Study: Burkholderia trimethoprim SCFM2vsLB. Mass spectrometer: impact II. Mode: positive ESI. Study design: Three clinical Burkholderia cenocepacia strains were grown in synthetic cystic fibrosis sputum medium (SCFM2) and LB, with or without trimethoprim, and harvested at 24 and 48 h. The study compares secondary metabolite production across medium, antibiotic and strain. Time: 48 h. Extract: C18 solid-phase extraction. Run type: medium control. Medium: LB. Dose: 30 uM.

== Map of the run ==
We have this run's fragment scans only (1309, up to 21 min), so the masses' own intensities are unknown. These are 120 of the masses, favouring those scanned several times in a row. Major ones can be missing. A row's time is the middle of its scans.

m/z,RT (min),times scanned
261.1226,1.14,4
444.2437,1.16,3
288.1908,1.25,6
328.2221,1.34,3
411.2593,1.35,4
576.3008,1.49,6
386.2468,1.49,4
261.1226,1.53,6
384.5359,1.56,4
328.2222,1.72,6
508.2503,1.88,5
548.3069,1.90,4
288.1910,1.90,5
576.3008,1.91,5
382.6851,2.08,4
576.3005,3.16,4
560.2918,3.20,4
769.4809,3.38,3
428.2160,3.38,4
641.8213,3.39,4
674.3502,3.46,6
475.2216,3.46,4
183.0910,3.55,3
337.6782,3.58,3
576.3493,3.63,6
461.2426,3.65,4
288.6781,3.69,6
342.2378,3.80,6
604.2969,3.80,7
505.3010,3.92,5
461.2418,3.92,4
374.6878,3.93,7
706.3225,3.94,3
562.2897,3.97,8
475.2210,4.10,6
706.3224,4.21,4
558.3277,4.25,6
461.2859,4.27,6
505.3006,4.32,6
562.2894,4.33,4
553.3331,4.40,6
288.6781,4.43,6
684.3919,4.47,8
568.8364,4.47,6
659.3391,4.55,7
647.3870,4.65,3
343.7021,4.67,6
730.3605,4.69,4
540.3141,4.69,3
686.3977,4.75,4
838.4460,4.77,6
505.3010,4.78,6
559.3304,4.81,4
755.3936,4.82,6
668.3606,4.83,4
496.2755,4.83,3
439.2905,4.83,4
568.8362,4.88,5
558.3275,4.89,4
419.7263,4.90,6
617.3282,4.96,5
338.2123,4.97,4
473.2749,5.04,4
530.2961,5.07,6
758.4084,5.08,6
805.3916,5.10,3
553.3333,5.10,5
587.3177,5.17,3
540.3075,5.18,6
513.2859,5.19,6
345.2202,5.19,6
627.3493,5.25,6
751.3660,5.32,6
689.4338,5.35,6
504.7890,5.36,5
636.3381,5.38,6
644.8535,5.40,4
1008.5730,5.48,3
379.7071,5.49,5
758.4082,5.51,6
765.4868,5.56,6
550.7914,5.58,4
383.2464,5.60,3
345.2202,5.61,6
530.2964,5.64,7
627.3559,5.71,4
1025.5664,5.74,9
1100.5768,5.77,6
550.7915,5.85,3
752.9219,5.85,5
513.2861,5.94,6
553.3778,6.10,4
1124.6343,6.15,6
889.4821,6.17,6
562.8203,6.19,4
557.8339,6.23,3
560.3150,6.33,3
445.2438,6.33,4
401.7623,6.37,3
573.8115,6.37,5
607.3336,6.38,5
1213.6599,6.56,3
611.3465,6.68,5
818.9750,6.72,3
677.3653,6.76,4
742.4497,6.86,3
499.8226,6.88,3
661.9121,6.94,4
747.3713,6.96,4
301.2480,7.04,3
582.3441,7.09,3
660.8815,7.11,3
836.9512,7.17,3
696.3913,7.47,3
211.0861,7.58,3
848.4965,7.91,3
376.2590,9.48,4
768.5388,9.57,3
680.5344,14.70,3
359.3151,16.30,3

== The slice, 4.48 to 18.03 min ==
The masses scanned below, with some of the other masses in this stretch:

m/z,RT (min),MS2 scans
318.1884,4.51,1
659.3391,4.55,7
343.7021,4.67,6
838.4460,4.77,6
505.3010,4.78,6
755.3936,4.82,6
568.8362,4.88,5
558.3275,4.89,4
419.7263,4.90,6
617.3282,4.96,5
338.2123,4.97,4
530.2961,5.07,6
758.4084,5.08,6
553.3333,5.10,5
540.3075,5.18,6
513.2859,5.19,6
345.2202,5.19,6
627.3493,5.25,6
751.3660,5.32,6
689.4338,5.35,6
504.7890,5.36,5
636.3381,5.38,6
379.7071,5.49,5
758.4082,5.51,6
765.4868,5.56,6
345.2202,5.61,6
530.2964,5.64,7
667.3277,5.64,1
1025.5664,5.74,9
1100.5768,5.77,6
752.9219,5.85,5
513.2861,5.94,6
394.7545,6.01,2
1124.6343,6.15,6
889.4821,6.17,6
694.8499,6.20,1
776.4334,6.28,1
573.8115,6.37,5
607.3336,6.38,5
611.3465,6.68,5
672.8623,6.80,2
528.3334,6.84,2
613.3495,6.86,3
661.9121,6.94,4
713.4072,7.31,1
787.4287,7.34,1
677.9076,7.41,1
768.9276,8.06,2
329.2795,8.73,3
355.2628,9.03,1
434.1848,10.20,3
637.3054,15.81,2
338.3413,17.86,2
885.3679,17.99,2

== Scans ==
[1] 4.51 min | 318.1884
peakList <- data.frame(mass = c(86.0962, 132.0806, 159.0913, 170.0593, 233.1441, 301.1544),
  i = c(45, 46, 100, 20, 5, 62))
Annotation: Small ions: 132.0806 C9H10N+, 86.0962 C5H12N+. Often a marker: 86.0962 (leucine or isoleucine immonium); isomers are possible.

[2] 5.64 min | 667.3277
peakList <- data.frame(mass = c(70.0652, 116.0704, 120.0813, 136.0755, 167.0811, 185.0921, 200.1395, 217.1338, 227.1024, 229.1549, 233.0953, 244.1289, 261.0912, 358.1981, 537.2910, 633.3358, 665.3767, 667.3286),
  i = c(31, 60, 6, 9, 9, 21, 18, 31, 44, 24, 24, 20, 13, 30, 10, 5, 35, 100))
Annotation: Small ions: 120.0813 C8H10N+, 116.0704 C5H10NO2+, 70.0652 C4H8N+. Often a marker: 70.0652 (proline immonium); isomers are possible.

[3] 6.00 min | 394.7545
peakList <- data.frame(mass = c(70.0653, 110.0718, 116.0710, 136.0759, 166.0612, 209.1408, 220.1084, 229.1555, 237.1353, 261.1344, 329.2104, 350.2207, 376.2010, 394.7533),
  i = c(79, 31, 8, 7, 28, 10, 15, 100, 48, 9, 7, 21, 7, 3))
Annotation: Small ions: 136.0759 C8H10NO+, 116.0710 C5H10NO2+, 70.0653 C4H8N+. Often a marker: 70.0653 (proline immonium); isomers are possible.

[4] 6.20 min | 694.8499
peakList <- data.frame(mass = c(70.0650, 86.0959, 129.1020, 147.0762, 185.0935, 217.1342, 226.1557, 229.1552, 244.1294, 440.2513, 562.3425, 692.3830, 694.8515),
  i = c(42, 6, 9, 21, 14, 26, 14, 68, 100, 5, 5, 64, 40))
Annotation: Small ions: 147.0762 C5H11N2O3+, 86.0959 C5H12N+, 70.0650 C4H8N+. Often a marker: 70.0650 (proline immonium); isomers are possible.

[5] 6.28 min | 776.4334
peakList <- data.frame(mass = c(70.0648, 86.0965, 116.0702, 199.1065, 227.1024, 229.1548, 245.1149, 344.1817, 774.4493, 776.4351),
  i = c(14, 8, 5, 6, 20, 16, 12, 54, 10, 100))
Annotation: Small ions: 116.0702 C5H10NO2+, 86.0965 C5H12N+, 70.0648 C4H8N+. Often a marker: 86.0965 (leucine or isoleucine immonium), 70.0648 (proline immonium); isomers are possible.

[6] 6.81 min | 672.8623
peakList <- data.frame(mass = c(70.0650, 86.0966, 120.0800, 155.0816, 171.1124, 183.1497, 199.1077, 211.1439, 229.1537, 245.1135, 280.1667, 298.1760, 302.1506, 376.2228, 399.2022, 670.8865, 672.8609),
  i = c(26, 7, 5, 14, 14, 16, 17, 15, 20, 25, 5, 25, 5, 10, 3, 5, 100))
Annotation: Small ions: 120.0800 C8H10N+, 86.0966 C5H12N+, 70.0650 C4H8N+. Often a marker: 120.0800 (phenylalanine immonium), 86.0966 (leucine or isoleucine immonium), 70.0650 (proline immonium); isomers are possible.

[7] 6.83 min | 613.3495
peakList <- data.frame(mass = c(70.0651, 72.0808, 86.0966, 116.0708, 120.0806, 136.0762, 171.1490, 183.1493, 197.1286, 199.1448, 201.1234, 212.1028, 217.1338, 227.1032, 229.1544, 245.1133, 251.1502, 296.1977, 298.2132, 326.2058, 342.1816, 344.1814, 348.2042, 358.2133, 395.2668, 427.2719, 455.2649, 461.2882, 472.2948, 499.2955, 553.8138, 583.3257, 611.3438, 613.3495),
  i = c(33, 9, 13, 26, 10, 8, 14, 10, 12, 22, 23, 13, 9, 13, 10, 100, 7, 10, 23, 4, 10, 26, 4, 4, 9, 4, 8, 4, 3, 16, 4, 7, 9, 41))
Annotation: Small ions: 136.0762 C8H10NO+, 120.0806 C8H10N+, 116.0708 C5H10NO2+, 86.0966 C5H12N+, 72.0808 C4H10N+, 70.0651 C4H8N+. Often a marker: 70.0651 (proline immonium); isomers are possible.

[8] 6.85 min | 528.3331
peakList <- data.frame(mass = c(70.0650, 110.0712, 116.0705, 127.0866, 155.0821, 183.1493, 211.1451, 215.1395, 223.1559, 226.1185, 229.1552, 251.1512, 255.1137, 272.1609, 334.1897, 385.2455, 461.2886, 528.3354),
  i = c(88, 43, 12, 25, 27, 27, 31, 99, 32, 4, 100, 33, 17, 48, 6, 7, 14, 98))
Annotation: Small ions: 127.0866 C6H11N2O+, 116.0705 C5H10NO2+, 70.0650 C4H8N+. Often a marker: 70.0650 (proline immonium); isomers are possible.

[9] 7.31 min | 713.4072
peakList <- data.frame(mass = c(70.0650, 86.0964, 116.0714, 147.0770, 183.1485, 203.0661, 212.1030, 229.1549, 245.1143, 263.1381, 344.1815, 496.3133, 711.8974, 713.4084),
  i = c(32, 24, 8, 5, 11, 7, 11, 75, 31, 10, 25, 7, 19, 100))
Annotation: Small ions: 86.0964 C5H12N+, 70.0650 C4H8N+. Often a marker: 86.0964 (leucine or isoleucine immonium), 70.0650 (proline immonium); isomers are possible.

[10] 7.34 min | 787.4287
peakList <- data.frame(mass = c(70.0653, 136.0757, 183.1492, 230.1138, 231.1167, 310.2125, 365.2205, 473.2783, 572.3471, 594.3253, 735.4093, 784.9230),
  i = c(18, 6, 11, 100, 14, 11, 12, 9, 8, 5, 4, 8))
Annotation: Small ions: 136.0757 C8H10NO+, 70.0653 C4H8N+. Often a marker: 70.0653 (proline immonium); isomers are possible.

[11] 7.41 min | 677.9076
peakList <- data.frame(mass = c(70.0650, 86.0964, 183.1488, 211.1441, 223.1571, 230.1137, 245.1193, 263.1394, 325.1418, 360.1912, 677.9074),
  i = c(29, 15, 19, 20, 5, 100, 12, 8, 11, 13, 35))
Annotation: Small ions: 86.0964 C5H12N+, 70.0650 C4H8N+. Often a marker: 70.0650 (proline immonium); isomers are possible.

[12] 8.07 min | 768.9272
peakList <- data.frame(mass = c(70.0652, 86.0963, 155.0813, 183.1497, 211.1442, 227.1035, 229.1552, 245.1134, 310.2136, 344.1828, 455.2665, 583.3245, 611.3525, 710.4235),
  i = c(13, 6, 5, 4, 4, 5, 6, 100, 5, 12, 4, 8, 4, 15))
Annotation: Small ions: 86.0963 C5H12N+, 70.0652 C4H8N+.

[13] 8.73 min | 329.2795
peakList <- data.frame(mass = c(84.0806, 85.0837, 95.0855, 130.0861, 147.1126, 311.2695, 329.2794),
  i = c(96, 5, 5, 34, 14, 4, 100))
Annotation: [M+H]+ of C18H36N2O3; a weak lead is Lauroyl Lysine, CCCCCCCCCCCC(=O)NCCCCC(N)C(=O)O or something close to it. Likely class: Carboxylic acids and derivatives.
Peak formulas, by exact mass: 329.2794: C18H37N2O3+ precursor; 147.1126: C6H15N2O2+; 130.0861: C6H12NO2+; 95.0855: C7H11+; 84.0806: C5H10N+

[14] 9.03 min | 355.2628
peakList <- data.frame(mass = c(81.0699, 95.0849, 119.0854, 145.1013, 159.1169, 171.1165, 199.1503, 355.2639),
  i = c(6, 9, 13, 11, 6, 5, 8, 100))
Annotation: The ion is C24H35O2+.
Structure candidates, most likely first: Apocholic acid, CC(CCC(=O)O)C1CCC2=C3CCC4CC(O)CCC4(C)C3CC(O)C21C as [M+H-2H2O]+: 0.28; CC(C=CC=O)C1=CCC2C3CCC4CC(O)CCC4(C)C3=CCC12C as [M+H]+: 0.04; other: 0.68
Peak formulas, by exact mass: 355.2639: C24H35O2+ precursor; 171.1165: C13H15+; 159.1169: C12H15+; 145.1013: C11H13+; 119.0854: C9H11+; 95.0849: C7H11+; 81.0699: C6H9+

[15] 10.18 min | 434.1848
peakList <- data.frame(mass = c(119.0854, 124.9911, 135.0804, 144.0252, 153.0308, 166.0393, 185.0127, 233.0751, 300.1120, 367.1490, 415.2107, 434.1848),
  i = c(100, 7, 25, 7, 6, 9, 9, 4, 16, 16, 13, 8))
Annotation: Small ions: 135.0804 C9H11O+, 119.0854 C9H11+.

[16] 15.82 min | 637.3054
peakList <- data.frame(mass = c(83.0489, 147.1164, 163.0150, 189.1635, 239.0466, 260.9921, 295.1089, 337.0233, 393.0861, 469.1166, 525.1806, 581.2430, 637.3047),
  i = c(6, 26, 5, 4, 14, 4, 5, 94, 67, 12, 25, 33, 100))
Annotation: Tentatively CC(C)(C)c1ccc(OP2(=O)OCC3(CO2)COP(=O)(Oc2ccc(C(C)(C)C)cc2C(C)(C)C)OC3)c(C(C)(C)C)c1 (C33H50O8P2, [M+H]+).
Structure candidates for C33H50O8P2 [M+H]+, most likely first: CC(C)(C)c1ccc(OP2(=O)OCC3(CO2)COP(=O)(Oc2ccc(C(C)(C)C)cc2C(C)(C)C)OC3)c(C(C)(C)C)c1: 0.64; other: 0.36
Peak formulas, by exact mass: 637.3047: C33H51O8P2+ precursor; 581.2430: C29H43O8P2+ (loss of C4H8); 525.1806: C25H35O8P2+; 469.1166: C21H27O8P2+; 393.0861: C15H23O8P2+; 337.0233: C11H15O8P2+; 295.1089: C15H20O4P+; 239.0466: C11H12O4P+; 163.0150: C5H8O4P+; 147.1164: C11H15+; 83.0489: C5H7O+

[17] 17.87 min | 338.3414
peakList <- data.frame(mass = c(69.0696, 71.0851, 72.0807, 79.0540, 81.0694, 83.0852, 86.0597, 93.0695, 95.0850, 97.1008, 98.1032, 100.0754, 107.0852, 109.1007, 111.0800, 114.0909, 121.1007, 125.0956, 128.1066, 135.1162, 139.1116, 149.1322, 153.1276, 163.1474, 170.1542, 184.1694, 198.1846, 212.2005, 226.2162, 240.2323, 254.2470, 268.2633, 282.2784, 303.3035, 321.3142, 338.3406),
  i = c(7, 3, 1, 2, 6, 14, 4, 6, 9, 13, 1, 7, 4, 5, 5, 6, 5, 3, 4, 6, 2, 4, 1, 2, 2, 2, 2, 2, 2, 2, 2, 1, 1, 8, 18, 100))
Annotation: C22H44NO+; most likely C22H43NO as [M+H]+. No structure assigned. Likely class: Fatty Acyls.
Peak formulas, by exact mass: 338.3406: C22H44NO+ precursor; 321.3142: C22H41O+ (loss of NH3); 303.3035: C22H39+ (loss of H2O + NH3); 282.2784: C18H36NO+ (loss of C4H8); 268.2633: C17H34NO+ (loss of C5H10); 254.2470: C16H32NO+ (loss of C6H12); 240.2323: C15H30NO+ (loss of C7H14); 226.2162: C14H28NO+; 212.2005: C13H26NO+; 198.1846: C12H24NO+; 184.1694: C11H22NO+; 170.1542: C10H20NO+; 163.1474: C12H19+; 153.1276: C10H17O+; 149.1322: C11H17+; 139.1116: C9H15O+; 135.1162: C10H15+; 128.1066: C7H14NO+; 125.0956: C8H13O+; 121.1007: C9H13+; 114.0909: C6H12NO+; 111.0800: C7H11O+; 109.1007: C8H13+; 107.0852: C8H11+; 100.0754: C5H10NO+; 97.1008: C7H13+; 95.0850: C7H11+; 93.0695: C7H9+; 86.0597: C4H8NO+; 83.0852: C6H11+; 81.0694: C6H9+; 79.0540: C6H7+; 72.0807: C4H10N+; 71.0851: C5H11+; 69.0696: C5H9+

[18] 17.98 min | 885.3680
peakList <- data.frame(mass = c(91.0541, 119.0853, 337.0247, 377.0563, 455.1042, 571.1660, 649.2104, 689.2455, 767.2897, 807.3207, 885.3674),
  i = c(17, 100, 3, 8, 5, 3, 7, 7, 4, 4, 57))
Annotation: Small ions: 119.0853 C9H11+, 91.0541 C7H7+. Often a marker: 91.0541 (benzyl or tropylium); isomers are possible.

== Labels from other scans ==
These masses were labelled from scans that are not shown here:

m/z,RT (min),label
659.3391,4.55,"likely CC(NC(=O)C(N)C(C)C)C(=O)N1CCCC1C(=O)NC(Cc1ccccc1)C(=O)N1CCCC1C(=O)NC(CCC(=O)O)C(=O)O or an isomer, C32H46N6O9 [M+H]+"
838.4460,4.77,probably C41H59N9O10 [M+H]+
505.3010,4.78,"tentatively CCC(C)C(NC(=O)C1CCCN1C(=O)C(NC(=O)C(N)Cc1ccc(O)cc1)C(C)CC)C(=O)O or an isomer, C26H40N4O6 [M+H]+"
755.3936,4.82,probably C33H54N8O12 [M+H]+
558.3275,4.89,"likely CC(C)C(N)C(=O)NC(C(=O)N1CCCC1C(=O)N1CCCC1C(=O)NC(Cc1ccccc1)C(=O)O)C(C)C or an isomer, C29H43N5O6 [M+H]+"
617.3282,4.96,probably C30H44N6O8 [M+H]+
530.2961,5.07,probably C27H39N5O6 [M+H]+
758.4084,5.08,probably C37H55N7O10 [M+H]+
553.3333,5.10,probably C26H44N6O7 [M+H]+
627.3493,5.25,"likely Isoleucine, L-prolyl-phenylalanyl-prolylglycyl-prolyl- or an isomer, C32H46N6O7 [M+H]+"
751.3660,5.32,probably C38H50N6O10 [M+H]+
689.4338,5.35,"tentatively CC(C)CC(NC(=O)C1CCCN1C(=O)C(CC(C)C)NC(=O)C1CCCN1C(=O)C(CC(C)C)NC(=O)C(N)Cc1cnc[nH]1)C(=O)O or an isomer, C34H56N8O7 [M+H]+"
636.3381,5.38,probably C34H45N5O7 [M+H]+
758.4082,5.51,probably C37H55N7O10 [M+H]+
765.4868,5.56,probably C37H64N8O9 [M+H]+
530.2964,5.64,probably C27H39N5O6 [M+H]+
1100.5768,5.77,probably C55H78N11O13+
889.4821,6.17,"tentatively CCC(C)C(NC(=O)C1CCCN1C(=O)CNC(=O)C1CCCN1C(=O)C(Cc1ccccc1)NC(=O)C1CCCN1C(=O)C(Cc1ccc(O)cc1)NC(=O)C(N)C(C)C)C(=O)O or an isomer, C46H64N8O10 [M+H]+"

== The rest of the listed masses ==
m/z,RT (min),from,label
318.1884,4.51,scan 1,not assigned
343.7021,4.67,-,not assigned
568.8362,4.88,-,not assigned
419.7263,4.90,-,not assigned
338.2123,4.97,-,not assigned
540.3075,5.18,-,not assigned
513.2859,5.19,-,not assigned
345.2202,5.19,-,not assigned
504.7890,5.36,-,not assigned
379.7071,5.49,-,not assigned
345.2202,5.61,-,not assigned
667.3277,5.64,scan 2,not assigned
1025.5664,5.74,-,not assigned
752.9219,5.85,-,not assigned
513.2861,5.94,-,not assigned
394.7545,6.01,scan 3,not assigned
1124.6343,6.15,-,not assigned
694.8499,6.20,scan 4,not assigned
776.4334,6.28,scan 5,not assigned
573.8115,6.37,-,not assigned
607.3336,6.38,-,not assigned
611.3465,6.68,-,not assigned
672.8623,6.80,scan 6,not assigned
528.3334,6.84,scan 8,not assigned
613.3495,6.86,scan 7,not assigned
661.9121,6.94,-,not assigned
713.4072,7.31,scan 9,not assigned
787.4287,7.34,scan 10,not assigned
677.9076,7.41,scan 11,not assigned
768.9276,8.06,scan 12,not assigned
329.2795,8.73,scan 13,"tentatively Lauroyl Lysine or an isomer, C18H36N2O3 [M+H]+"
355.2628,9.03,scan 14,C24H35O2+
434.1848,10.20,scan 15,not assigned
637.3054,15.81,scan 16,"tentatively CC(C)(C)c1ccc(OP2(=O)OCC3(CO2)COP(=O)(Oc2ccc(C(C)(C)C)cc2C(C)(C)C)OC3)c(C(C)(C)C)c1, C33H50O8P2 [M+H]+, usually a lab contaminant"
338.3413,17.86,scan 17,probably C22H43NO [M+H]+
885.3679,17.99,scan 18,not assigned